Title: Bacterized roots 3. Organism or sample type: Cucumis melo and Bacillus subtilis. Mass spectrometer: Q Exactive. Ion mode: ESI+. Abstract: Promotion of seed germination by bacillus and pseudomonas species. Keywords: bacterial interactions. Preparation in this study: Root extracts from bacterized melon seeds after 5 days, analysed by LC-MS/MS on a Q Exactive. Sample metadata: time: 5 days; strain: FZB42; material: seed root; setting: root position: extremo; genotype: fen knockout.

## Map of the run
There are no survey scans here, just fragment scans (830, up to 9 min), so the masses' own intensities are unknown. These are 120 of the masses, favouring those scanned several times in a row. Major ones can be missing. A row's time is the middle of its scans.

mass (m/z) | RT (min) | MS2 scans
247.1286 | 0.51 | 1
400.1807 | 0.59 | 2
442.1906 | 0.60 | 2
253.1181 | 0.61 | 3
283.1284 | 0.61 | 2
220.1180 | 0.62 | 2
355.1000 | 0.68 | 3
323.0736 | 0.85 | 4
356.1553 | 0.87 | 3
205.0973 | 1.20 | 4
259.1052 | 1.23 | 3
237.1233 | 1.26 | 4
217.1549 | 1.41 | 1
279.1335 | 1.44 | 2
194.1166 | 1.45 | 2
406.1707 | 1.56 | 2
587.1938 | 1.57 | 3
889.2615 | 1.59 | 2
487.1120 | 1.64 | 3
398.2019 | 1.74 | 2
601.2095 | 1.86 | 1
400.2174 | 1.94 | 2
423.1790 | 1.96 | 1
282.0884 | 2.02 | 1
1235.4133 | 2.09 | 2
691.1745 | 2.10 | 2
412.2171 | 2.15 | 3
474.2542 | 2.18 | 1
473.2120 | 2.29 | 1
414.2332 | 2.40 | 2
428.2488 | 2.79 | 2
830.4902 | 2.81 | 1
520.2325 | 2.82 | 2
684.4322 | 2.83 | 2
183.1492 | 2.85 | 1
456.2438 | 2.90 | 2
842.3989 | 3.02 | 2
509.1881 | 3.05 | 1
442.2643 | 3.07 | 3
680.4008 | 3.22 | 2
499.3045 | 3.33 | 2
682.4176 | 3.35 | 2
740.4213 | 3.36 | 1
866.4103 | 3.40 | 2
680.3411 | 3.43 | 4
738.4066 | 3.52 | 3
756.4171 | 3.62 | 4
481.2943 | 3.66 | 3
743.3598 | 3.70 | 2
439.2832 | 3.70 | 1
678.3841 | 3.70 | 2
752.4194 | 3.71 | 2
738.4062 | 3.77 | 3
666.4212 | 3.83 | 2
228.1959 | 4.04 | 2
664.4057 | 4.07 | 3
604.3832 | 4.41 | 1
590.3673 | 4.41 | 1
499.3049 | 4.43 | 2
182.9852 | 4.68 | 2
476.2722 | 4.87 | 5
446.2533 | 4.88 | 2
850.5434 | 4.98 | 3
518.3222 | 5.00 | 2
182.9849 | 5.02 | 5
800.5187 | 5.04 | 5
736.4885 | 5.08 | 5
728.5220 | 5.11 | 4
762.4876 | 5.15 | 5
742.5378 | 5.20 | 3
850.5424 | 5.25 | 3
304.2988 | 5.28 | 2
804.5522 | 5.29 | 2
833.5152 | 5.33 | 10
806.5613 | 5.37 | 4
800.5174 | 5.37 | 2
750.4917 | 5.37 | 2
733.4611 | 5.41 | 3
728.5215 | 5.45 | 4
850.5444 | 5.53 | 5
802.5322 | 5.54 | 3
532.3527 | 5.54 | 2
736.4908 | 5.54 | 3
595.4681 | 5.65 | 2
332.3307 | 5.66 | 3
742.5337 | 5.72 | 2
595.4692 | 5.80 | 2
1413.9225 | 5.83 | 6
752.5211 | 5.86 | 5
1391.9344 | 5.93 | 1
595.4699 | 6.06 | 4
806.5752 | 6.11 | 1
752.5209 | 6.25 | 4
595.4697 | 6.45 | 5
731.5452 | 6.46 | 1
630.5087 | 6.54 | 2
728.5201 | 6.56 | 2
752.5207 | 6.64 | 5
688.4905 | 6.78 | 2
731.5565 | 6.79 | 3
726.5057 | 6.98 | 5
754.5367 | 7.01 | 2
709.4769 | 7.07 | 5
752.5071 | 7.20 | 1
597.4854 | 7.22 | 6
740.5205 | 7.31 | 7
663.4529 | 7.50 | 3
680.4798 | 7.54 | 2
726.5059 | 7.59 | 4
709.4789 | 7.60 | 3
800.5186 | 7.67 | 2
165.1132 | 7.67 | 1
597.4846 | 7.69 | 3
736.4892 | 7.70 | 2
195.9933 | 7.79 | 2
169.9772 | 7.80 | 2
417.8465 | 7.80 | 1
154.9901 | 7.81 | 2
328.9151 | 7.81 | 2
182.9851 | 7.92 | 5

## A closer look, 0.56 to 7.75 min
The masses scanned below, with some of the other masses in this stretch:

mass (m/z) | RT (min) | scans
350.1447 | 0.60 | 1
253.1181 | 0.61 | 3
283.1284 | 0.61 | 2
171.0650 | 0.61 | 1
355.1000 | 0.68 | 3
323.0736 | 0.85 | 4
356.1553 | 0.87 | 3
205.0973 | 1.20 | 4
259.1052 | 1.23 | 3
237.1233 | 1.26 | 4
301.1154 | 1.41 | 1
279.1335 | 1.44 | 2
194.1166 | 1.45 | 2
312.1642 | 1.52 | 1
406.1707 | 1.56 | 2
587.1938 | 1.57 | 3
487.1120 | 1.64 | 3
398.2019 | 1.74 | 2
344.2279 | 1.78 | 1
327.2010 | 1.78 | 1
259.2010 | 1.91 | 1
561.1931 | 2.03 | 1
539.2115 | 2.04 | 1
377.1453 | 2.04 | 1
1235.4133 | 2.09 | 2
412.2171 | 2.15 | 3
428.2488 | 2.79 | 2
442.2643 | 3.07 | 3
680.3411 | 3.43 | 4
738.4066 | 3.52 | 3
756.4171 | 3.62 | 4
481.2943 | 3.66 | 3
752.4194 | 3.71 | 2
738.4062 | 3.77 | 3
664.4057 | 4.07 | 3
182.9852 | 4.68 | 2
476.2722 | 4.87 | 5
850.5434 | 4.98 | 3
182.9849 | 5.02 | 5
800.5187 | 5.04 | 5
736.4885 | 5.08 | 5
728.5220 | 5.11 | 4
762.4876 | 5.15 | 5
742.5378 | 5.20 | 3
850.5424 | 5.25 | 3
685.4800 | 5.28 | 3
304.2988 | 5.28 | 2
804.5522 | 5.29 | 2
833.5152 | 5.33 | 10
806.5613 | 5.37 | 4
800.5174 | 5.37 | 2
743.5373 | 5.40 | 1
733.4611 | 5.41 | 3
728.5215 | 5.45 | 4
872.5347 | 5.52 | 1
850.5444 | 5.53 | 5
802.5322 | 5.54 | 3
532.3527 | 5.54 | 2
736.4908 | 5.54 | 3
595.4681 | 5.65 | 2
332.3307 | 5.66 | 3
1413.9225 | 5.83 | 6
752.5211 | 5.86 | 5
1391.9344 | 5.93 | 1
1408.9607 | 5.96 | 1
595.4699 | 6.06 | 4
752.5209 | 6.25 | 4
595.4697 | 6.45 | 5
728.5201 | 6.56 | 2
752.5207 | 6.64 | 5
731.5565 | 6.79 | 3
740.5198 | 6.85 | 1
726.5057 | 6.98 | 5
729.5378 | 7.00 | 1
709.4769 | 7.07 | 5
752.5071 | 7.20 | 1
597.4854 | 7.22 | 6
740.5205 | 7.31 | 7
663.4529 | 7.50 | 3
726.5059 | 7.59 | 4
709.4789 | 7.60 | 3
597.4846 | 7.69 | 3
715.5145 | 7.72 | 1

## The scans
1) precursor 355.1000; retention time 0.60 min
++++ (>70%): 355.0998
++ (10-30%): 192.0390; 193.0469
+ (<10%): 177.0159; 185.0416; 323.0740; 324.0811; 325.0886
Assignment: [M+Na]+ of C14H20O9; a weak lead is Leonuriside A, COc1cc(O)cc(OC)c1OC1OC(CO)C(O)C(O)C1O or something close to it.
Ranked candidates for C14H20O9 [M+Na]+: Leonuriside A, COc1cc(O)cc(OC)c1OC1OC(CO)C(O)C(O)C1O: 0.32; Koaburaside, COc1cc(OC2OC(CO)C(O)C(O)C2O)cc(OC)c1O: 0.16; none of these: 0.52
Assigned peaks: 355.0998 C14H20NaO9+ precursor; 325.0886 C13H18NaO8+ (CH2O lost); 324.0811 C13H17NaO8+•; 193.0469 C8H10NaO4+ (C6H10O5 lost); 192.0390 C8H9NaO4+•; 185.0416 C6H10NaO5+ (C8H10O4 lost)

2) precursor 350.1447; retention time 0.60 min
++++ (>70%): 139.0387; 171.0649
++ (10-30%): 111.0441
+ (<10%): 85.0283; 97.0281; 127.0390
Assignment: Elutes with scan 1, and the two masses fit one molecule, C14H20O9, as [M+Na]+ there and [M+NH4]+ here. That would make the ion C14H24NO9+.
Ranked candidates for C14H20O9 [M+NH4]+: Koaburaside, COc1cc(OC2OC(CO)C(O)C(O)C2O)cc(OC)c1O: 0.23; Leonuriside A, COc1cc(O)cc(OC)c1OC1OC(CO)C(O)C(O)C1O: 0.10; COc1ccc(O)c(OC2OC(CO)C(O)C(O)C2O)c1OC: 0.05; none of these: 0.62
Assigned peaks: 171.0649 C8H11O4+ (C6H13NO5 lost); 139.0387 C7H7O3+; 111.0441 C6H7O2+; 85.0283 C4H5O2+

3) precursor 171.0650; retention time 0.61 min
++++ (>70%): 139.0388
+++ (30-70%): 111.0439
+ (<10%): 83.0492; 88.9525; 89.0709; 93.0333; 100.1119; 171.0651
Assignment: C8H11O4+; most likely C8H10O4 as [M+H]+. No structure assigned.
Assigned peaks: 171.0651 C8H11O4+ precursor; 139.0388 C7H7O3+ (CH4O lost); 111.0439 C6H7O2+ (C2H4O2 lost); 83.0492 C5H7O+ (C3H4O3 lost)

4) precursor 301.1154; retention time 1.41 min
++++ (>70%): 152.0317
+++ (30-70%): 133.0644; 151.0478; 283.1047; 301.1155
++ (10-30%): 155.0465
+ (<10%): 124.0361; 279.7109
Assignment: C14H18N2NaO4+; most likely C14H18N2O4 as [M+Na]+. No structure assigned.
Ranked candidates for C14H18N2O4 [M+Na]+: NC(=O)CCC(NCC=Cc1ccc(O)cc1)C(=O)O (in silico): 0.09; NC(CCC(=O)NC1c2ccccc2CC1O)C(=O)O (in silico): 0.04; none of these: 0.87
Assigned peaks: 301.1155 C14H18N2NaO4+ precursor; 283.1047 C14H16N2NaO3+ (H2O lost); 155.0465 C9H8NaO+ (C5H10N2O3 lost); 152.0317 C5H7NNaO3+ (C9H11NO lost); 151.0478 C5H8N2NaO2+ (C9H10O2 lost); 133.0644 C9H9O+ (C5H9N2NaO3 lost); 124.0361 C4H7NNaO2+ (C10H11NO2 lost)

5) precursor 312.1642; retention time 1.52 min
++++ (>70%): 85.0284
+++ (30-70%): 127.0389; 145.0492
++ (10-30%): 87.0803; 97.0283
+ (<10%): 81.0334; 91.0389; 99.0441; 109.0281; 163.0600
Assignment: C12H26NO8+; most likely C12H22O8 as [M+NH4]+. No structure assigned.
Assigned peaks: 163.0600 C6H11O5+ (C6H15NO3 lost); 145.0492 C6H9O4+; 127.0389 C6H7O3+; 109.0281 C6H5O2+; 99.0441 C5H7O2+; 97.0283 C5H5O2+; 91.0389 C3H7O3+; 87.0803 C5H11O+; 85.0284 C4H5O2+

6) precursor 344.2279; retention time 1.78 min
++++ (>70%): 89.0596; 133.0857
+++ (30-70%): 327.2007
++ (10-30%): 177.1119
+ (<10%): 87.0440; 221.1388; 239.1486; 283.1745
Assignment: Best structure, with high confidence: heptaethylene glycol, OCCOCCOCCOCCOCCOCCOCCO (C14H30O8, [M+NH4]+).
Ranked candidates for C14H30O8 [M+NH4]+: heptaethylene glycol, OCCOCCOCCOCCOCCOCCOCCO: 0.96; none of these: 0.04
Assigned peaks: 327.2007 C14H31O8+ (NH3 lost); 177.1119 C8H17O4+ (piece *CCOCCOCCOCCO); 133.0857 C6H13O3+ (piece *CCOCCOCCO); 89.0596 C4H9O2+ (piece *CCOCCO)

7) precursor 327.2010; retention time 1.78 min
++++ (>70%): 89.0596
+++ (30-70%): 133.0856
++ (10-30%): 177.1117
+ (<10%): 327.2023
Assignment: Appears at about the same time as scan 6, and together they fit one molecule, C14H30O8, as [M+NH4]+ there and [M+H]+ here. The ion is then C14H31O8+.
Assigned peaks: 327.2023 C14H31O8+ precursor; 177.1117 C8H17O4+ (C6H14O4 lost); 133.0856 C6H13O3+ (C8H18O5 lost); 89.0596 C4H9O2+

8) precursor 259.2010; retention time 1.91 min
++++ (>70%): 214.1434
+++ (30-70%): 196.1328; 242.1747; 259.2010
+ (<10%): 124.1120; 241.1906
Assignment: Composition C13H27N2O3+; not identified further.
Assigned peaks: 259.2010 C13H27N2O3+ precursor; 242.1747 C13H24NO3+ (NH3 lost); 214.1434 C11H20NO3+ (C2H7N lost); 196.1328 C11H18NO2+

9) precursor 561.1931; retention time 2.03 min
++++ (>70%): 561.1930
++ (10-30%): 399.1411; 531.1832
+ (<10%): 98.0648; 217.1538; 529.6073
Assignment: Composition C26H34NaO12+; not identified further.
Assigned peaks: 561.1930 C26H34NaO12+ precursor; 531.1832 C25H32NaO11+ (CH2O lost); 399.1411 C20H24NaO7+ (C6H10O5 lost)

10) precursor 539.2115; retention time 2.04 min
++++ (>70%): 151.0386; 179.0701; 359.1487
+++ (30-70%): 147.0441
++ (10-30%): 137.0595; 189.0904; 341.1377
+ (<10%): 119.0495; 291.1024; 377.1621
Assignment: C26H35O12+; most likely C26H34O12 as [M+H]+. No structure assigned.
Assigned peaks: 359.1487 C20H23O6+ (C6H12O6 lost); 341.1377 C20H21O5+ (C6H14O7 lost); 291.1024 C19H15O3+; 189.0904 C12H13O2+; 179.0701 C10H11O3+; 151.0386 C8H7O3+; 147.0441 C9H7O2+; 137.0595 C8H9O2+; 119.0495 C8H7O+

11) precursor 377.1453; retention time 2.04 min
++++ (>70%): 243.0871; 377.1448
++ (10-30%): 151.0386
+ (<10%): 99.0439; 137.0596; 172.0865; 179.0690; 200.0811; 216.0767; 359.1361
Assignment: Level 2: Riboflavin | C17H20N4O6 | [M+H]+ | Cc1cc2nc3c(=O)[nH]c(=O)nc-3n(CC(O)C(O)C(O)CO)c2cc1C.
Assigned peaks: 377.1448 C17H21N4O6+ precursor; 359.1361 C17H19N4O5+ (H2O lost); 216.0767 C11H10N3O2+ (C6H11NO4 lost); 200.0811 C11H10N3O+ (C6H11NO5 lost); 172.0865 C10H10N3+; 99.0439 C5H7O2+

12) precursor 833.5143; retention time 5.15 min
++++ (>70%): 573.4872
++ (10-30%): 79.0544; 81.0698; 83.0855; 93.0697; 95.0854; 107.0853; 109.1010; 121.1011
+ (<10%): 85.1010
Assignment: A weak lead: PI 34:3, C43H77O13P, [M+H]+.
Assigned peaks: 573.4872 C37H65O4+; 121.1011 C9H13+; 109.1010 C8H13+; 107.0853 C8H11+; 95.0854 C7H11+; 93.0697 C7H9+; 85.1010 C6H13+; 83.0855 C6H11+; 81.0698 C6H9+; 79.0544 C6H7+

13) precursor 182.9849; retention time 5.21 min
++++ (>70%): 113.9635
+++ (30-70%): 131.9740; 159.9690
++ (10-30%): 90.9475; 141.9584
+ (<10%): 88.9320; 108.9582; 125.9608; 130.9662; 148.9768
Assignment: Likely inorganic or metal-containing ion.

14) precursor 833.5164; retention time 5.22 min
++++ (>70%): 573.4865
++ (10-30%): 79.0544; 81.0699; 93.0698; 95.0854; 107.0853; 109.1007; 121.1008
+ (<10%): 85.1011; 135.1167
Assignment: A weak lead: PI 34:3, C43H77O13P, [M+H]+.
Assigned peaks: 573.4865 C37H65O4+; 135.1167 C10H15+; 121.1008 C9H13+; 109.1007 C8H13+; 107.0853 C8H11+; 95.0854 C7H11+; 93.0698 C7H9+; 85.1011 C6H13+; 81.0699 C6H9+; 79.0544 C6H7+

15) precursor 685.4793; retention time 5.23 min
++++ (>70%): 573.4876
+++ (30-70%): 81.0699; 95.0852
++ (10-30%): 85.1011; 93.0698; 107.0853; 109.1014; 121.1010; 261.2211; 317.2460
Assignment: [M+H]+ of C38H69O8P; a weak lead is CCC=CCC=CCC=CCCCCCCCC(=O)OC(COC(=O)CCCCCCCCCCCCCCC)COP(=O)(O)OC or something close to it.
Assigned peaks: 573.4876 C37H65O4+ (CH5O4P lost); 317.2460 C21H33O2+; 261.2211 C18H29O+; 121.1010 C9H13+; 109.1014 C8H13+; 107.0853 C8H11+; 95.0852 C7H11+; 93.0698 C7H9+; 85.1011 C6H13+; 81.0699 C6H9+

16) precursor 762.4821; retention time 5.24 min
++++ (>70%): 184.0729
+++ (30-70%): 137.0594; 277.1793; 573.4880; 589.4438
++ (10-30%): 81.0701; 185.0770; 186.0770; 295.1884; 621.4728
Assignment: Small ions: 81.0701 C6H9+. No formula scored well. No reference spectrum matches.

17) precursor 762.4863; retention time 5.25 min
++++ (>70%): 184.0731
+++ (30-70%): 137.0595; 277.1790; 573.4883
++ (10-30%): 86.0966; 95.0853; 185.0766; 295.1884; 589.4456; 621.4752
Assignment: Small ions: 95.0853 C7H11+, 86.0966 C5H12N+. No formula scored well. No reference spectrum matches.

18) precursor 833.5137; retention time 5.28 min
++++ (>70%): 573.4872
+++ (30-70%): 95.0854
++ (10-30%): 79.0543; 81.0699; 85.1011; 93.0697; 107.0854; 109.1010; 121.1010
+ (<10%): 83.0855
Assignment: A weak lead: PI 34:3, C43H77O13P, [M+H]+.
Assigned peaks: 573.4872 C37H65O4+; 121.1010 C9H13+; 109.1010 C8H13+; 107.0854 C8H11+; 95.0854 C7H11+; 93.0697 C7H9+; 85.1011 C6H13+; 83.0855 C6H11+; 81.0699 C6H9+; 79.0543 C6H7+

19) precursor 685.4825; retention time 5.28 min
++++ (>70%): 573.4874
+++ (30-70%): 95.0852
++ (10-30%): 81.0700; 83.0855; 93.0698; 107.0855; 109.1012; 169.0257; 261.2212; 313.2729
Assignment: [M+H]+ of C38H69O8P; a weak lead is CCC=CCC=CCC=CCCCCCCCC(=O)OC(COC(=O)CCCCCCCCCCCCCCC)COP(=O)(O)OC or something close to it. Likely class: Glycerophospholipids.
Assigned peaks: 573.4874 C37H65O4+ (CH5O4P lost); 313.2729 C19H37O3+; 261.2212 C18H29O+; 169.0257 C4H10O5P+; 109.1012 C8H13+; 107.0855 C8H11+; 95.0852 C7H11+; 93.0698 C7H9+; 83.0855 C6H11+; 81.0700 C6H9+

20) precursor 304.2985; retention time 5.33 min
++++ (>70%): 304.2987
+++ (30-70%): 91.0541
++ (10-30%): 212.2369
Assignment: C21H38N+; most likely C21H38N as [M]+. No structure assigned.
Assigned peaks: 304.2987 C21H38N+ precursor; 212.2369 C14H30N+ (C7H8 lost); 91.0541 C7H7+

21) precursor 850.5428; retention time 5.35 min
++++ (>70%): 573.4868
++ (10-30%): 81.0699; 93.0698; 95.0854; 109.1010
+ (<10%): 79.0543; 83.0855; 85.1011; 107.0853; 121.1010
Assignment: This mass peaks at the same time as that of scan 12, and the two masses fit one molecule, C43H77O13P, as [M+H]+ there and [M+NH4]+ here. [M+NH4]+ of PI 34:3, C43H77O13P (rule-based lipid annotation).
Assigned peaks: 573.4868 C37H65O4+; 121.1010 C9H13+; 109.1010 C8H13+; 107.0853 C8H11+; 95.0854 C7H11+; 93.0698 C7H9+; 85.1011 C6H13+; 83.0855 C6H11+; 81.0699 C6H9+; 79.0543 C6H7+

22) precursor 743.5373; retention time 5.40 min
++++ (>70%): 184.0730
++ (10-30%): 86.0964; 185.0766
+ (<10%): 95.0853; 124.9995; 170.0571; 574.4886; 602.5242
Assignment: Best ion formula, uncertain: C41H77NO8P+.

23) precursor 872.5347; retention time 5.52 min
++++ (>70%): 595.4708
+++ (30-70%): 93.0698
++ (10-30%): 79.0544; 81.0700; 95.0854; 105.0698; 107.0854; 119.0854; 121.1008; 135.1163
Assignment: Small ions: 135.1163 C10H15+, 121.1008 C9H13+, 119.0854 C9H11+, 107.0854 C8H11+, 105.0698 C8H9+, 95.0854 C7H11+, 93.0698 C7H9+, 81.0700 C6H9+, 79.0544 C6H7+. No formula scored well. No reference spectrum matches.

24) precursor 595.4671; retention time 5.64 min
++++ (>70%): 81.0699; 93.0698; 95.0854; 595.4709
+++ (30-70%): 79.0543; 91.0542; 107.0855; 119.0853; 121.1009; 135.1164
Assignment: Best ion formula, uncertain: C39H63O4+.
Assigned peaks: 595.4709 C39H63O4+ precursor; 135.1164 C10H15+; 121.1009 C9H13+; 119.0853 C9H11+; 107.0855 C8H11+; 95.0854 C7H11+; 93.0698 C7H9+; 91.0542 C7H7+; 81.0699 C6H9+; 79.0543 C6H7+

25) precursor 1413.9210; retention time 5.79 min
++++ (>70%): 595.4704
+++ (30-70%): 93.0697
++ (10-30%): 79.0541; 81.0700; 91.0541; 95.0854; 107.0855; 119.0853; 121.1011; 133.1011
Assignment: Best ion formula, uncertain: C80H135O16P2+. Another ion of the same compound would help confirm this.
Assigned peaks: 133.1011 C10H13+; 121.1011 C9H13+; 119.0853 C9H11+; 107.0855 C8H11+; 95.0854 C7H11+; 93.0697 C7H9+; 91.0541 C7H7+; 81.0700 C6H9+; 79.0541 C6H7+

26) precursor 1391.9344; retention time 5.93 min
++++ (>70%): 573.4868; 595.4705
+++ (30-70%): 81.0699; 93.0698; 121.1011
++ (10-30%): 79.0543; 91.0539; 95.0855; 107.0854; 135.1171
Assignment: Composition C76H138NaO16P2+; not identified further. Likely class: Glycerophospholipids. Another ion of the same compound would help confirm this.
Assigned peaks: 135.1171 C10H15+; 121.1011 C9H13+; 107.0854 C8H11+; 95.0855 C7H11+; 93.0698 C7H9+; 91.0539 C7H7+; 81.0699 C6H9+; 79.0543 C6H7+

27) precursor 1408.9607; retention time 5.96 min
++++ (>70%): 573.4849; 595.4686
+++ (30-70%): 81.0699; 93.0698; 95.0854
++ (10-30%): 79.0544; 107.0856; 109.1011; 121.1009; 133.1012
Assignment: Small ions: 133.1012 C10H13+, 121.1009 C9H13+, 109.1011 C8H13+, 107.0856 C8H11+, 95.0854 C7H11+, 93.0698 C7H9+, 81.0699 C6H9+, 79.0544 C6H7+. No formula scored well. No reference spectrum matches.

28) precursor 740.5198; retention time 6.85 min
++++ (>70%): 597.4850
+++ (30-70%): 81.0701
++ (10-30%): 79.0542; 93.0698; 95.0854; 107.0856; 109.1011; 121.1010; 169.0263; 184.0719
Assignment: Best ion formula, uncertain: C41H75NO8P+.
Assigned peaks: 169.0263 C4H10O5P+; 121.1010 C9H13+; 109.1011 C8H13+; 107.0856 C8H11+; 95.0854 C7H11+; 93.0698 C7H9+; 81.0701 C6H9+; 79.0542 C6H7+

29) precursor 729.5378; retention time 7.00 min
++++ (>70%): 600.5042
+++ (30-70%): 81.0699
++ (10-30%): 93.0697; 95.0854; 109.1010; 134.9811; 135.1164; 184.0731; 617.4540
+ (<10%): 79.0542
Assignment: Small ions: 135.1164 C10H15+, 109.1010 C8H13+, 95.0854 C7H11+, 93.0697 C7H9+, 81.0699 C6H9+, 79.0542 C6H7+. No formula scored well. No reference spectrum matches.

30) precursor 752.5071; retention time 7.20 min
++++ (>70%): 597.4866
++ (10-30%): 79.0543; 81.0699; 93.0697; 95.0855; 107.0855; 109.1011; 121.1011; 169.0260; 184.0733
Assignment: Small ions: 121.1011 C9H13+, 109.1011 C8H13+, 107.0855 C8H11+, 95.0855 C7H11+, 93.0697 C7H9+, 81.0699 C6H9+, 79.0543 C6H7+. Formula candidates: C38H75NO11P+ 0.26. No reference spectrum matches.

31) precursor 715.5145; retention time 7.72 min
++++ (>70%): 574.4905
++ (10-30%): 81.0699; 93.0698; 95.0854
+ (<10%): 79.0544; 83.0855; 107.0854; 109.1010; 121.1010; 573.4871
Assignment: Small ions: 121.1010 C9H13+, 109.1010 C8H13+, 107.0854 C8H11+, 95.0854 C7H11+, 93.0698 C7H9+, 83.0855 C6H11+, 81.0699 C6H9+, 79.0544 C6H7+. No formula scored well. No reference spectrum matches.

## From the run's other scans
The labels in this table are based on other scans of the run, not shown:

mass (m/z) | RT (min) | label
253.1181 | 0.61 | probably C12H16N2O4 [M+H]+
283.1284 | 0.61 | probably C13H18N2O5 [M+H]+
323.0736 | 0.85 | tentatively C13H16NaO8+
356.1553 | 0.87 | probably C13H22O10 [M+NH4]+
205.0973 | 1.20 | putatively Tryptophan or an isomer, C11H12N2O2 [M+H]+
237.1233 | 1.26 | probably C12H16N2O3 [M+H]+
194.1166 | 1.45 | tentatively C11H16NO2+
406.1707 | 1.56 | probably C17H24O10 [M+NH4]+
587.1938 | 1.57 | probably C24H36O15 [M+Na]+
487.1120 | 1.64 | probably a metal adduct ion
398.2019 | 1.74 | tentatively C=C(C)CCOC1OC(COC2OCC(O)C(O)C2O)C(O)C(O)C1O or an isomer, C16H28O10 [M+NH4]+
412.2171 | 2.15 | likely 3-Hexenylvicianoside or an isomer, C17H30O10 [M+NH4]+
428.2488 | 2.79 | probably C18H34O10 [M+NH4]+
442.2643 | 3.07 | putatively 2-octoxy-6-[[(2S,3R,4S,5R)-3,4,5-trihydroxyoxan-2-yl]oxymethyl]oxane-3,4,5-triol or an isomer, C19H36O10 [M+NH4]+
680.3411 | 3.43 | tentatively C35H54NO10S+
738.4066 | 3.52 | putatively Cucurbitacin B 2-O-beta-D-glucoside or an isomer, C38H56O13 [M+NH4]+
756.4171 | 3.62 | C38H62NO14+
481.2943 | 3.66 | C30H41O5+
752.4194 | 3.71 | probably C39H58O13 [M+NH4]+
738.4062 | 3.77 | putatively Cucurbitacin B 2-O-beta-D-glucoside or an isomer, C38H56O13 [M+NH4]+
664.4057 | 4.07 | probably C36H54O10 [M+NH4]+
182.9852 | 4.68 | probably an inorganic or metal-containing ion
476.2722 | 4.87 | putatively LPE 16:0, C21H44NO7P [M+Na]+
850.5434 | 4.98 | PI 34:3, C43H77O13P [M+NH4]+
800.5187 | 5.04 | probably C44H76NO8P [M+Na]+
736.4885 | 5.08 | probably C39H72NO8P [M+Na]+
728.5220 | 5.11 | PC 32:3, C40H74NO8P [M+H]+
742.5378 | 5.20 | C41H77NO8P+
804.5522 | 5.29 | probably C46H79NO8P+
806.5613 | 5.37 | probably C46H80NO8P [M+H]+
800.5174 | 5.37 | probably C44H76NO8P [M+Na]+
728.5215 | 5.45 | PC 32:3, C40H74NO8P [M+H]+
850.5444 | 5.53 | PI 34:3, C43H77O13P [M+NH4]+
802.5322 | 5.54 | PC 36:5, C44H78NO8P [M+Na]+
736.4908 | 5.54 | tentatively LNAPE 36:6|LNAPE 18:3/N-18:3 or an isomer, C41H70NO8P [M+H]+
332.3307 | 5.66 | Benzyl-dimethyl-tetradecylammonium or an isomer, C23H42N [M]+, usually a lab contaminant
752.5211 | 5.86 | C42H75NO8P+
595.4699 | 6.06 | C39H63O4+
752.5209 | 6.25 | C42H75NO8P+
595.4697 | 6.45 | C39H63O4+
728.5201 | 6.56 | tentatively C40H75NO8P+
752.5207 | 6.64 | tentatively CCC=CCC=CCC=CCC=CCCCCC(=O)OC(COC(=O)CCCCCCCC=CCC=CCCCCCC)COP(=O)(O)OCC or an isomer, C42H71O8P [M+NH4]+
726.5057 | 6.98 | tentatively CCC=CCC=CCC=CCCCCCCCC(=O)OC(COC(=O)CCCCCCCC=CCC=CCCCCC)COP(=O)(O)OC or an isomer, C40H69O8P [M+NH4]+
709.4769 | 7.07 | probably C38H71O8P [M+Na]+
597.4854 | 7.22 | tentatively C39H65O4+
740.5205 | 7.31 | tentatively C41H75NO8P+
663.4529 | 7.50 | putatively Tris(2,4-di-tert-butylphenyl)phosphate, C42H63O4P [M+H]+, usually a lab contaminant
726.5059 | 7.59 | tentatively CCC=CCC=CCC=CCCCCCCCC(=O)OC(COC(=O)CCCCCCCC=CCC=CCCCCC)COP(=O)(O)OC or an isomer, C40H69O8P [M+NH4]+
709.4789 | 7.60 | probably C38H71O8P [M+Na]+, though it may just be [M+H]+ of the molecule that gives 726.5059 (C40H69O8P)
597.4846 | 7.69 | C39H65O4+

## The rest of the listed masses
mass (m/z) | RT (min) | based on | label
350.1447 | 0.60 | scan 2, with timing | probably [M+NH4]+ of the molecule that gives 355.1000 (tentatively Leonuriside A or an isomer)
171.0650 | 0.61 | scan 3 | probably C8H10O4 [M+H]+
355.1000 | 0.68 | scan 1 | tentatively Leonuriside A or an isomer, C14H20O9 [M+Na]+
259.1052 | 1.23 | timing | probably [M+Na]+ of the molecule that gives 237.1233 (C12H16N2O3)
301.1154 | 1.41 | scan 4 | probably C14H18N2O4 [M+Na]+
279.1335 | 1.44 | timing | probably [M+H]+ of the molecule that gives 301.1154 (C14H18N2O4)
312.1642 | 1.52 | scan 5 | probably C12H22O8 [M+NH4]+
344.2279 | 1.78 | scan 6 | heptaethylene glycol, C14H30O8 [M+NH4]+, usually a lab contaminant
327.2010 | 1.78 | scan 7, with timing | probably [M+H]+ of the molecule that gives 344.2279 (heptaethylene glycol), usually a lab contaminant
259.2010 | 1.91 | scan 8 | C13H27N2O3+
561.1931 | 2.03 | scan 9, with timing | probably [M+Na]+ of the molecule that gives 539.2115 (C26H34O12)
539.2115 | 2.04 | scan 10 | probably C26H34O12 [M+H]+
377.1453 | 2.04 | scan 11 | putatively Riboflavin, C17H20N4O6 [M+H]+
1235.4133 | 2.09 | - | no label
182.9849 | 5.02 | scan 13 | probably an inorganic or metal-containing ion
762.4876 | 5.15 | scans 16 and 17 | no label
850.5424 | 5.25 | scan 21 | PI 34:3, C43H77O13P [M+NH4]+
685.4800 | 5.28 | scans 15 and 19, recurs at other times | tentatively CCC=CCC=CCC=CCCCCCCCC(=O)OC(COC(=O)CCCCCCCCCCCCCCC)COP(=O)(O)OC or an isomer, C38H69O8P [M+H]+ (perhaps background, or a peak's tail)
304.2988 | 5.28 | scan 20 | probably C21H38N [M]+
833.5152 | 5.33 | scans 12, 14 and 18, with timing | probably [M+H]+ of the molecule that gives 850.5424 (PI 34:3)
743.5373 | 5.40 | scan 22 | perhaps an isotope peak of C41H77NO8P+
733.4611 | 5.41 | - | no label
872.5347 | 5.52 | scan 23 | no label
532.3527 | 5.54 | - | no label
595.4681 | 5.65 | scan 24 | tentatively C39H63O4+
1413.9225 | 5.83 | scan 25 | tentatively C80H135O16P2+
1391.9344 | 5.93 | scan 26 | probably C76H138NaO16P2+
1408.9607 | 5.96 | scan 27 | no label
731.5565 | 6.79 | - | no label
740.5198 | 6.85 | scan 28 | tentatively C41H75NO8P+
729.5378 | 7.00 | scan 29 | no label
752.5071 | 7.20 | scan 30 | no label
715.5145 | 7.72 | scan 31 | no label

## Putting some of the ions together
- At 0.68 min, 2 masses probably come from one molecule, tentatively Leonuriside A or an isomer (C14H20O9): 355.1000 [M+Na]+ and 350.1447 [M+NH4]+.
- At 1.26 min, 2 masses probably come from one molecule, C12H16N2O3: 237.1233 [M+H]+ and 259.1052 [M+Na]+.
- At 1.41 min, 2 masses probably come from one molecule, C14H18N2O4: 301.1154 [M+Na]+ and 279.1335 [M+H]+.
- At 1.78 min, 2 masses probably come from one molecule, heptaethylene glycol (C14H30O8), usually a lab contaminant: 344.2279 [M+NH4]+ and 327.2010 [M+H]+.
- At 2.04 min, 2 masses probably come from one molecule, C26H34O12: 539.2115 [M+H]+ and 561.1931 [M+Na]+.
- At 5.25 min, 2 masses probably come from one molecule, PI 34:3 (C43H77O13P): 850.5424 [M+NH4]+ and 833.5152 [M+H]+.